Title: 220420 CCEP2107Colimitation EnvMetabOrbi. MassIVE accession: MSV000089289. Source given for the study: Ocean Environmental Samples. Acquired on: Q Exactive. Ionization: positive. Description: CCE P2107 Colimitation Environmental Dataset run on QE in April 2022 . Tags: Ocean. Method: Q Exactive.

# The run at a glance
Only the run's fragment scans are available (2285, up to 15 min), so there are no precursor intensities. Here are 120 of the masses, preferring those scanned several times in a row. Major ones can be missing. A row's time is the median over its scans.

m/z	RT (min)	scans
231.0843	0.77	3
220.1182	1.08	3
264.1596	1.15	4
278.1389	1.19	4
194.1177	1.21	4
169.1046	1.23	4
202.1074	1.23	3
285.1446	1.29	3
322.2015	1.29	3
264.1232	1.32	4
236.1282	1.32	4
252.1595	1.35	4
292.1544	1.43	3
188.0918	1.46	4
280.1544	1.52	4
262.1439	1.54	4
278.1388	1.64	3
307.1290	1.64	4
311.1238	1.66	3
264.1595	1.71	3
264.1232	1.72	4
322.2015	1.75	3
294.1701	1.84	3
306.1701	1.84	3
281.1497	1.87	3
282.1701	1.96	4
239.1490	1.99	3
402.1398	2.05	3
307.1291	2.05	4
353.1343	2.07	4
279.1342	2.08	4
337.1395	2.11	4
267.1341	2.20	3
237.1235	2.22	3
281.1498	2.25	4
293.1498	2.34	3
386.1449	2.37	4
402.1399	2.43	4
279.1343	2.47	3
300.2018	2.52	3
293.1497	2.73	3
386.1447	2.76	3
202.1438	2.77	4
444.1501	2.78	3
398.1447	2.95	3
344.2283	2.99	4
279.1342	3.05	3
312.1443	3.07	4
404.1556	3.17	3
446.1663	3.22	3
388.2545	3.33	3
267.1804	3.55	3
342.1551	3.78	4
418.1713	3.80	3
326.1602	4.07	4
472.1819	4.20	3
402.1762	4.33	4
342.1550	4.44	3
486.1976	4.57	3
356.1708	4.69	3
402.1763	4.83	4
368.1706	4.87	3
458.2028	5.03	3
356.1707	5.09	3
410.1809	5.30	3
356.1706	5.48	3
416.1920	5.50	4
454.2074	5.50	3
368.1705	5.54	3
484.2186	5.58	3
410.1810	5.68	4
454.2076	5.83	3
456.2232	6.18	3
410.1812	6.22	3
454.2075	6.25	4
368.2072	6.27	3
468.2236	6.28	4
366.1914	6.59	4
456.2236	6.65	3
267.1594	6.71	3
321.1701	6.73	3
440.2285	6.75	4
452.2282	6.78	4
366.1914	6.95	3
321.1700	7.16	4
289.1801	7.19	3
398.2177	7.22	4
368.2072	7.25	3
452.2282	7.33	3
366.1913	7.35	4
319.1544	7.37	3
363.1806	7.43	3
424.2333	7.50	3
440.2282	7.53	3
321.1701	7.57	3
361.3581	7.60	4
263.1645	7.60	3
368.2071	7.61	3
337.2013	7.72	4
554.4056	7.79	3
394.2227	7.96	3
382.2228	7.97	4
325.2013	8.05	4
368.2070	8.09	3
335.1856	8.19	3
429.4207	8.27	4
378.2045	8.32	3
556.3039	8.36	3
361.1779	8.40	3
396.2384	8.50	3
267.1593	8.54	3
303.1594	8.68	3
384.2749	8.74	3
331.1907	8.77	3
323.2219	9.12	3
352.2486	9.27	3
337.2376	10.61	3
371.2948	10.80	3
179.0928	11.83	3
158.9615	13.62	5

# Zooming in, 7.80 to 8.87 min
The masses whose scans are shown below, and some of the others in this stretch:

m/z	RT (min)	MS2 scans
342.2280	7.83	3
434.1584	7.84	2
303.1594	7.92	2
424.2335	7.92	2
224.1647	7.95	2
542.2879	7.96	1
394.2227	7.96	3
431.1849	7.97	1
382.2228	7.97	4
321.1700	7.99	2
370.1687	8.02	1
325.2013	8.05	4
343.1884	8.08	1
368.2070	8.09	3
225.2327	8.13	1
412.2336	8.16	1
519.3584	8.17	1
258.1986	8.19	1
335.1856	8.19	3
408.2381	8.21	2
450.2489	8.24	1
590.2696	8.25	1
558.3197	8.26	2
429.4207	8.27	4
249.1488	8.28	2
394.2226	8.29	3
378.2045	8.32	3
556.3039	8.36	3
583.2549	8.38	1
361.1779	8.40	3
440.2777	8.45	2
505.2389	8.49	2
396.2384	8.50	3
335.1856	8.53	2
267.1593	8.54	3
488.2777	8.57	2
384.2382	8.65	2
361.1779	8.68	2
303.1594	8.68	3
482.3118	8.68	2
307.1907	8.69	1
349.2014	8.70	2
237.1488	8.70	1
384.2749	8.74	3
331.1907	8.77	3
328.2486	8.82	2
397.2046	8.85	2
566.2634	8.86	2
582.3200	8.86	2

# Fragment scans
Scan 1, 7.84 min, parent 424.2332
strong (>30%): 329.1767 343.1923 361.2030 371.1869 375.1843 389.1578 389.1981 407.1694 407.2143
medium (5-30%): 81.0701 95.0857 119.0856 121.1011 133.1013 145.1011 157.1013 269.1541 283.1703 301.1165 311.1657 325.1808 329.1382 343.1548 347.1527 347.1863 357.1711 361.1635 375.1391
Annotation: Composition C22H34NO7+; not identified further. Confidence 1.00.
Peak assignments:
81.0701 = C6H9+
95.0857 = C7H11+
119.0856 = C9H11+
121.1011 = C9H13+
133.1013 = C10H13+
145.1011 = C11H13+
157.1013 = C12H13+
283.1703 = C19H23O2+
301.1165 = C13H19NO7+•
325.1808 = C21H25O3+
329.1382 = C19H21O5+
343.1548 = C20H23O5+
347.1863 = C20H27O5+
357.1711 = C21H25O5+
371.1869 = C22H27O5+

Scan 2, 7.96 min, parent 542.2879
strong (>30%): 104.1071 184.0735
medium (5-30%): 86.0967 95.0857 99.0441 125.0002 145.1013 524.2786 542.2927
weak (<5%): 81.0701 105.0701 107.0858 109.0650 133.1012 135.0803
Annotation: Tentative formulas, best first: C27H45NO8P+ 0.87. If C27H45NO8P+: assigned product ions: 524.2786 C27H43NO7P+, 184.0735 C5H15NO4P+, 145.1013 C11H13+, 135.0803 C9H11O+, 133.1012 C10H13+, 125.0002 C2H6O4P+, 109.0650 C7H9O+, 107.0858 C8H11+, 105.0701 C8H9+, 104.1071 C5H14NO+, 99.0441 C5H7O2+, 95.0857 C7H11+, 86.0967 C5H12N+, 81.0701 C6H9+.

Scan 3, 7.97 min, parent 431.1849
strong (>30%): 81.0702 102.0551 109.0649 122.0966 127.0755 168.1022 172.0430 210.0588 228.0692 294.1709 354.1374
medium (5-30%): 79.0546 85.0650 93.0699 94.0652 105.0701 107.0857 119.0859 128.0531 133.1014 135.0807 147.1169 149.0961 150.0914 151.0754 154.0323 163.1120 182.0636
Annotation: Tentative composition C19H31N2O7S+. Confidence 0.64.
Peak assignments:
79.0546 = C6H7+
81.0702 = C6H9+
85.0650 = C5H9O+
93.0699 = C7H9+
94.0652 = C6H8N+
102.0551 = C4H8NO2+
105.0701 = C8H9+
107.0857 = C8H11+
109.0649 = C7H9O+
119.0859 = C9H11+
122.0966 = C8H12N+
127.0755 = C7H11O2+
128.0531 = C6H10NS+
133.1014 = C10H13+
135.0807 = C9H11O+
147.1169 = C11H15+
149.0961 = C10H13O+
150.0914 = C9H12NO+
151.0754 = C9H11O2+
154.0323 = C7H8NOS+
163.1120 = C11H15O+
168.1022 = C9H14NO2+
172.0430 = C7H10NO2S+
182.0636 = C9H12NOS+
210.0588 = C10H12NO2S+
228.0692 = C10H14NO3S+
294.1709 = C16H24NO4+
354.1374 = C17H24NO5S+

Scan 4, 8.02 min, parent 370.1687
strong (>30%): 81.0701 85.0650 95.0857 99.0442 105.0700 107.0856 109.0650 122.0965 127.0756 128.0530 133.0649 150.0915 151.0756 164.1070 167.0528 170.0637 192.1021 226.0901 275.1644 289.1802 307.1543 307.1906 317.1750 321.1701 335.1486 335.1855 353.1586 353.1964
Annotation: Likely formula C18H27NO5S ([M+H]+, ion C18H28NO5S+). Confidence 0.74.
Peak assignments:
81.0701 = C6H9+
85.0650 = C5H9O+
95.0857 = C7H11+
99.0442 = C5H7O2+
105.0700 = C8H9+
107.0856 = C8H11+
109.0650 = C7H9O+
122.0965 = C8H12N+
127.0756 = C7H11O2+
128.0530 = C6H10NS+
133.0649 = C9H9O+
150.0915 = C9H12NO+
151.0756 = C9H11O2+
164.1070 = C10H14NO+
167.0528 = C9H11OS+
170.0637 = C8H12NOS+
192.1021 = C11H14NO2+
226.0901 = C11H16NO2S+
275.1644 = C17H23O3+
289.1802 = C18H25O3+
307.1543 = C17H23O5+
307.1906 = C18H27O4+
321.1701 = C18H25O5+

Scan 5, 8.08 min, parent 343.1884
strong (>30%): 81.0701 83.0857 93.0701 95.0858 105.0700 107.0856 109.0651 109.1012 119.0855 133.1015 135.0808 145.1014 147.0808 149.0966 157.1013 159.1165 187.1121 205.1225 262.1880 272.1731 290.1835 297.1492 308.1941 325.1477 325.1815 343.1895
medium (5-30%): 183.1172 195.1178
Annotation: Tentative composition C14H32O7P+. A better scan would help confirm this. Confidence 0.84.
Peak assignments:
81.0701 = C6H9+
83.0857 = C6H11+
93.0701 = C7H9+
95.0858 = C7H11+
105.0700 = C8H9+
107.0856 = C8H11+
109.0651 = C7H9O+
109.1012 = C8H13+
119.0855 = C9H11+
133.1015 = C10H13+
135.0808 = C9H11O+
145.1014 = C11H13+
147.0808 = C10H11O+
149.0966 = C10H13O+
157.1013 = C12H13+
159.1165 = C12H15+
183.1172 = C14H15+
187.1121 = C13H15O+
205.1225 = C13H17O2+
343.1895 = precursor

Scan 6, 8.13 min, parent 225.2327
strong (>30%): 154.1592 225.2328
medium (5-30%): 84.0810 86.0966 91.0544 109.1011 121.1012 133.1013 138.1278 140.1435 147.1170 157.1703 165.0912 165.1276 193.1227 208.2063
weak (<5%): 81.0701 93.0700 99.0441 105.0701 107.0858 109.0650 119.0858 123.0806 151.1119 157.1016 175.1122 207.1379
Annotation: Likely formula C14H28N2 ([M+H]+, ion C14H29N2+). Confidence 0.87.
Peak assignments:
81.0701 = C6H9+
84.0810 = C5H10N+
86.0966 = C5H12N+
91.0544 = C7H7+
93.0700 = C7H9+
105.0701 = C8H9+
107.0858 = C8H11+
109.1011 = C8H13+
119.0858 = C9H11+
121.1012 = C9H13+
138.1278 = C9H16N+
140.1435 = C9H18N+
154.1592 = C10H20N+
157.1703 = C9H21N2+
208.2063 = C14H26N+
225.2328 = precursor

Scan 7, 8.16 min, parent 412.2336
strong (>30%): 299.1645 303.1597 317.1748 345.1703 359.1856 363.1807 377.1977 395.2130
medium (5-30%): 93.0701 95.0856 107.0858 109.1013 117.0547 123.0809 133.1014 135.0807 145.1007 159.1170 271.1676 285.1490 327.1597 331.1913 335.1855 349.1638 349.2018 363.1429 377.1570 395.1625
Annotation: Likely formula C21H30O7 ([M+NH4]+, ion C21H34NO7+). Confidence 0.99.
Peak assignments:
93.0701 = C7H9+
95.0856 = C7H11+
107.0858 = C8H11+
109.1013 = C8H13+
117.0547 = C5H9O3+
123.0809 = C8H11O+
133.1014 = C10H13+
135.0807 = C9H11O+
145.1007 = C11H13+
159.1170 = C12H15+
285.1490 = C18H21O3+
299.1645 = C19H23O3+
303.1597 = C18H23O4+
317.1748 = C19H25O4+
327.1597 = C20H23O4+
331.1913 = C20H27O4+
335.1855 = C19H27O5+
345.1703 = C20H25O5+
349.2018 = C20H29O5+
359.1856 = C21H27O5+
363.1807 = C20H27O6+

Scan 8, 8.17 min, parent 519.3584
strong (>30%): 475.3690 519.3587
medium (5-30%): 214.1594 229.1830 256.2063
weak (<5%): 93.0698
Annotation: Tentative composition C33H47N2O3+. Confidence 0.86.
Peak assignments:
93.0698 = C7H9+
214.1594 = C15H20N+
229.1830 = C16H23N+•
256.2063 = C18H26N+
475.3690 = C32H47N2O+
519.3587 = precursor

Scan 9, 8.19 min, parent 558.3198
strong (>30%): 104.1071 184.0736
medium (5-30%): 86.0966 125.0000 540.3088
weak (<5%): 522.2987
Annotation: A weak lead: LPC 20:5;O, C28H48NO8P, [M+H]+. Confidence 0.67.
Peak assignments:
86.0966 = C5H12N+
104.1071 = C5H14NO+
125.0000 = C2H6O4P+
184.0736 = C5H15NO4P+
522.2987 = C28H45NO6P+
540.3088 = C28H47NO7P+

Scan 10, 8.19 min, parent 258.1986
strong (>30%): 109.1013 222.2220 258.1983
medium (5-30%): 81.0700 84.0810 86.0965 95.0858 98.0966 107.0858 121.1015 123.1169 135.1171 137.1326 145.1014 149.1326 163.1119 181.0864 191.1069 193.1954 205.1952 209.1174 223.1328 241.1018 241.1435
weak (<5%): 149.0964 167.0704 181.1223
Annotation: Precursor loses HCl to 222.2220. Low-mass fragments fit 145.1014 C11H13+, 137.1326 C10H17+, 135.1171 C10H15+, 123.1169 C9H15+, 121.1015 C9H13+, 109.1013 C8H13+, 107.0858 C8H11+, 98.0966 C6H12N+, 95.0858 C7H11+, 86.0965 C5H12N+, 84.0810 C5H10N+, 81.0700 C6H9+.

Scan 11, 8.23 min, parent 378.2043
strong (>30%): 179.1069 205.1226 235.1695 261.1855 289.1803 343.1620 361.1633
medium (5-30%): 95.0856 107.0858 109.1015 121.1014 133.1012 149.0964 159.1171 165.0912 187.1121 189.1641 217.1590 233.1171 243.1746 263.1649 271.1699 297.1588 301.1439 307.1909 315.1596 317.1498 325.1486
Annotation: Tentative composition C18H33ClNO5+. Confidence 0.76.
Peak assignments:
95.0856 = C7H11+
107.0858 = C8H11+
109.1015 = C8H13+
121.1014 = C9H13+
133.1012 = C10H13+
149.0964 = C10H13O+
159.1171 = C12H15+
165.0912 = C10H13O2+
179.1069 = C11H15O2+
187.1121 = C13H15O+
189.1641 = C14H21+
205.1226 = C13H17O2+
217.1590 = C15H21O+
235.1695 = C15H23O2+
243.1746 = C17H23O+
261.1855 = C17H25O2+
263.1649 = C16H23O3+
301.1439 = C15H24ClNO3+•
315.1596 = C16H26ClNO3+•

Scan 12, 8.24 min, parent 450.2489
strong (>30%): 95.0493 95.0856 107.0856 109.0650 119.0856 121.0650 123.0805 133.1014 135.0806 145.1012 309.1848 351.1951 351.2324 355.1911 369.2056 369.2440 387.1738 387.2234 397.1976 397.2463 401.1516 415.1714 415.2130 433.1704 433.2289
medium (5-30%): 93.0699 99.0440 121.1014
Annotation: Composition C24H36NO7+; not identified further. Confidence 1.00.
Peak assignments:
93.0699 = C7H9+
95.0493 = C6H7O+
95.0856 = C7H11+
99.0440 = C5H7O2+
107.0856 = C8H11+
109.0650 = C7H9O+
119.0856 = C9H11+
121.0650 = C8H9O+
121.1014 = C9H13+
123.0805 = C8H11O+
133.1014 = C10H13+
135.0806 = C9H11O+
145.1012 = C11H13+
309.1848 = C21H25O2+
351.1951 = C23H27O3+
355.1911 = C22H27O4+
369.2056 = C23H29O4+
397.2463 = C21H35NO6+•
415.2130 = C24H31O6+

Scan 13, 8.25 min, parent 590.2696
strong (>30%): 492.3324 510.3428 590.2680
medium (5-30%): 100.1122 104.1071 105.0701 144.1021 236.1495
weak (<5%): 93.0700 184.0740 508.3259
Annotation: Low-mass fragments fit 144.1021 C7H14NO2+, 105.0701 C8H9+, 104.1071 C5H14NO+, 100.1122 C6H14N+.

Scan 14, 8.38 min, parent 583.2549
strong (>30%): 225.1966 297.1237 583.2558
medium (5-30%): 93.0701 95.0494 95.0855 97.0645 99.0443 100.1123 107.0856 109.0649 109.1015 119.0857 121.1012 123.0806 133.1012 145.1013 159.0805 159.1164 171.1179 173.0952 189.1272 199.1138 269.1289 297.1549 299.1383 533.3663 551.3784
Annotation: Tentative composition C33H35N4O6+. Confidence 0.81.
Peak assignments:
93.0701 = C7H9+
95.0494 = C6H7O+
95.0855 = C7H11+
97.0645 = C6H9O+
99.0443 = C5H7O2+
100.1123 = C6H14N+
107.0856 = C8H11+
109.0649 = C7H9O+
109.1015 = C8H13+
119.0857 = C9H11+
121.1012 = C9H13+
123.0806 = C8H11O+
133.1012 = C10H13+
145.1013 = C11H13+
159.0805 = C11H11O+
159.1164 = C12H15+
171.1179 = C13H15+
189.1272 = C13H17O+
225.1966 = C13H25N2O+
269.1289 = C16H17N2O2+
297.1237 = C17H17N2O3+
583.2558 = precursor

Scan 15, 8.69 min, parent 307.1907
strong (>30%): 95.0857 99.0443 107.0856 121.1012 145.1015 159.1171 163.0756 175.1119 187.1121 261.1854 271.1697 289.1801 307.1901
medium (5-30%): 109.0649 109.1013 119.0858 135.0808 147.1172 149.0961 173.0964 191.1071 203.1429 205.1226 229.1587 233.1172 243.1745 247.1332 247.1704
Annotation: Composition C18H27O4+; not identified further. Confidence 1.00.
Peak assignments:
95.0857 = C7H11+
99.0443 = C5H7O2+
107.0856 = C8H11+
109.0649 = C7H9O+
109.1013 = C8H13+
119.0858 = C9H11+
121.1012 = C9H13+
135.0808 = C9H11O+
145.1015 = C11H13+
147.1172 = C11H15+
149.0961 = C10H13O+
159.1171 = C12H15+
163.0756 = C10H11O2+
173.0964 = C12H13O+
175.1119 = C12H15O+
187.1121 = C13H15O+
191.1071 = C12H15O2+
203.1429 = C14H19O+
205.1226 = C13H17O2+
229.1587 = C16H21O+
233.1172 = C14H17O3+
243.1745 = C17H23O+
247.1332 = C15H19O3+
247.1704 = C16H23O2+
261.1854 = C17H25O2+
271.1697 = C18H23O2+
289.1801 = C18H25O3+
307.1901 = precursor

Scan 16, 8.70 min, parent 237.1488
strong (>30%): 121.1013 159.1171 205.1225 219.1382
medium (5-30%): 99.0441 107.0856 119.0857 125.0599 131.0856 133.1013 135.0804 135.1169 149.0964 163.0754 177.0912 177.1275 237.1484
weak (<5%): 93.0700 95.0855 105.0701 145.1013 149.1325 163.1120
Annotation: Likely formula C14H20O3 ([M+H]+, ion C14H21O3+). Confidence 0.91.
Peak assignments:
93.0700 = C7H9+
95.0855 = C7H11+
99.0441 = C5H7O2+
105.0701 = C8H9+
107.0856 = C8H11+
119.0857 = C9H11+
121.1013 = C9H13+
125.0599 = C7H9O2+
131.0856 = C10H11+
133.1013 = C10H13+
135.0804 = C9H11O+
135.1169 = C10H15+
145.1013 = C11H13+
149.0964 = C10H13O+
149.1325 = C11H17+
159.1171 = C12H15+
163.0754 = C10H11O2+
163.1120 = C11H15O+
177.0912 = C11H13O2+
177.1275 = C12H17O+
205.1225 = C13H17O2+
219.1382 = C14H19O2+
237.1484 = precursor

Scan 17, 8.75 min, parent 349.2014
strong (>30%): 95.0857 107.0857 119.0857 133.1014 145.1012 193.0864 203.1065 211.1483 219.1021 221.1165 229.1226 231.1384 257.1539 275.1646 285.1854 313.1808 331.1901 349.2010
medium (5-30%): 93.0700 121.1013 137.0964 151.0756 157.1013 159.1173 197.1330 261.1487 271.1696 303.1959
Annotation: Composition C20H29O5+; not identified further. Confidence 1.00.
Peak assignments:
93.0700 = C7H9+
95.0857 = C7H11+
107.0857 = C8H11+
119.0857 = C9H11+
121.1013 = C9H13+
133.1014 = C10H13+
137.0964 = C9H13O+
145.1012 = C11H13+
151.0756 = C9H11O2+
157.1013 = C12H13+
159.1173 = C12H15+
193.0864 = C11H13O3+
197.1330 = C15H17+
203.1065 = C13H15O2+
211.1483 = C16H19+
219.1021 = C13H15O3+
221.1165 = C13H17O3+
229.1226 = C15H17O2+
231.1384 = C15H19O2+
257.1539 = C17H21O2+
261.1487 = C16H21O3+
271.1696 = C18H23O2+
275.1646 = C17H23O3+
285.1854 = C19H25O2+
303.1959 = C19H27O3+
313.1808 = C20H25O3+
331.1901 = C20H27O4+
349.2010 = precursor

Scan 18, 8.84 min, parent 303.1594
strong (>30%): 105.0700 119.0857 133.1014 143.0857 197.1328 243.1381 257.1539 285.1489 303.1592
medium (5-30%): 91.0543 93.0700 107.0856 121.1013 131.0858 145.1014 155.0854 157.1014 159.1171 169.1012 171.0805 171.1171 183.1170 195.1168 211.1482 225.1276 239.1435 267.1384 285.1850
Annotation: Composition C18H23O4+; not identified further. Confidence 1.00.
Peak assignments:
91.0543 = C7H7+
93.0700 = C7H9+
105.0700 = C8H9+
107.0856 = C8H11+
119.0857 = C9H11+
121.1013 = C9H13+
131.0858 = C10H11+
133.1014 = C10H13+
143.0857 = C11H11+
145.1014 = C11H13+
155.0854 = C12H11+
157.1014 = C12H13+
159.1171 = C12H15+
169.1012 = C13H13+
171.0805 = C12H11O+
171.1171 = C13H15+
183.1170 = C14H15+
195.1168 = C15H15+
197.1328 = C15H17+
211.1482 = C16H19+
225.1276 = C16H17O+
239.1435 = C17H19O+
243.1381 = C16H19O2+
257.1539 = C17H21O2+
267.1384 = C18H19O2+
285.1489 = C18H21O3+
303.1592 = precursor

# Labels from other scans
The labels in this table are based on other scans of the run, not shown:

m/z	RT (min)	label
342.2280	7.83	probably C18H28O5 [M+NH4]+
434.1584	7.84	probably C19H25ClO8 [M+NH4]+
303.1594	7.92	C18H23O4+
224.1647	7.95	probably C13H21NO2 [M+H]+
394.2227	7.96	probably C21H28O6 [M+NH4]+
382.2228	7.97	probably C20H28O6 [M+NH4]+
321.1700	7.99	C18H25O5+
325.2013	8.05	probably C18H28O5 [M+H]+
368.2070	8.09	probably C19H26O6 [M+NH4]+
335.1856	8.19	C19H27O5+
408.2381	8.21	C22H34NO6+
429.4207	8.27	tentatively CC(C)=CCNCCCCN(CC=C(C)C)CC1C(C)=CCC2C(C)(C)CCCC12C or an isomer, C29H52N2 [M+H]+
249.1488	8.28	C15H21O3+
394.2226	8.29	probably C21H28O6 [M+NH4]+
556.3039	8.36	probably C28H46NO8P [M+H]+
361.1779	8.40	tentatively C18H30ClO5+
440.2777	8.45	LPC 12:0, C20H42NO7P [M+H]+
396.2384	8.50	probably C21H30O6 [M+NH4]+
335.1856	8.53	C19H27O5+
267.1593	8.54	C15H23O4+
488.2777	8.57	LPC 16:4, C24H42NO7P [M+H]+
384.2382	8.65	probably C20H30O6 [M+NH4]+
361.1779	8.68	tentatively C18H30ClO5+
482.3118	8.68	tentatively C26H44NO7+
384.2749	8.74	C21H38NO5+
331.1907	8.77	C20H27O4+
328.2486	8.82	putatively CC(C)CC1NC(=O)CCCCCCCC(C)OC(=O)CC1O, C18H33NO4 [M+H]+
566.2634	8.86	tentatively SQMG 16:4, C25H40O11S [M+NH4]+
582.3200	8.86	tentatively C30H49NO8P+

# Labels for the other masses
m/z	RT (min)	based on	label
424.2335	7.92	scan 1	C22H34NO7+
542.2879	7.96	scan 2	unknown
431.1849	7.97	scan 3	tentatively C19H31N2O7S+
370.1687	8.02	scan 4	probably C18H27NO5S [M+H]+
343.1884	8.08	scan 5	tentatively C14H32O7P+
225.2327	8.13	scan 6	probably C14H28N2 [M+H]+
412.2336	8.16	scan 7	probably C21H30O7 [M+NH4]+
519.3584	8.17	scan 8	tentatively C33H47N2O3+
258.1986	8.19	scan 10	unknown
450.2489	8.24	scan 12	C24H36NO7+
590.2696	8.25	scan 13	unknown
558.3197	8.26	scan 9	tentatively LPC 20:5;O, C28H48NO8P [M+H]+
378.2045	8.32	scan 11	tentatively C18H33ClNO5+
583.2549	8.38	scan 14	tentatively C33H35N4O6+
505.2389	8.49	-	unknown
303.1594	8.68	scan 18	C18H23O4+
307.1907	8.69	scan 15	C18H27O4+
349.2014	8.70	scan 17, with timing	probably [M+H-H2O]+ of the molecule that gives 384.2382 (C20H30O6)
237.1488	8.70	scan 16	probably C14H20O3 [M+H]+
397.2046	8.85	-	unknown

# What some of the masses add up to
- At 8.65 min, 2 masses probably come from one molecule, C20H30O6: 384.2382 [M+NH4]+ and 349.2014 [M+H-H2O]+.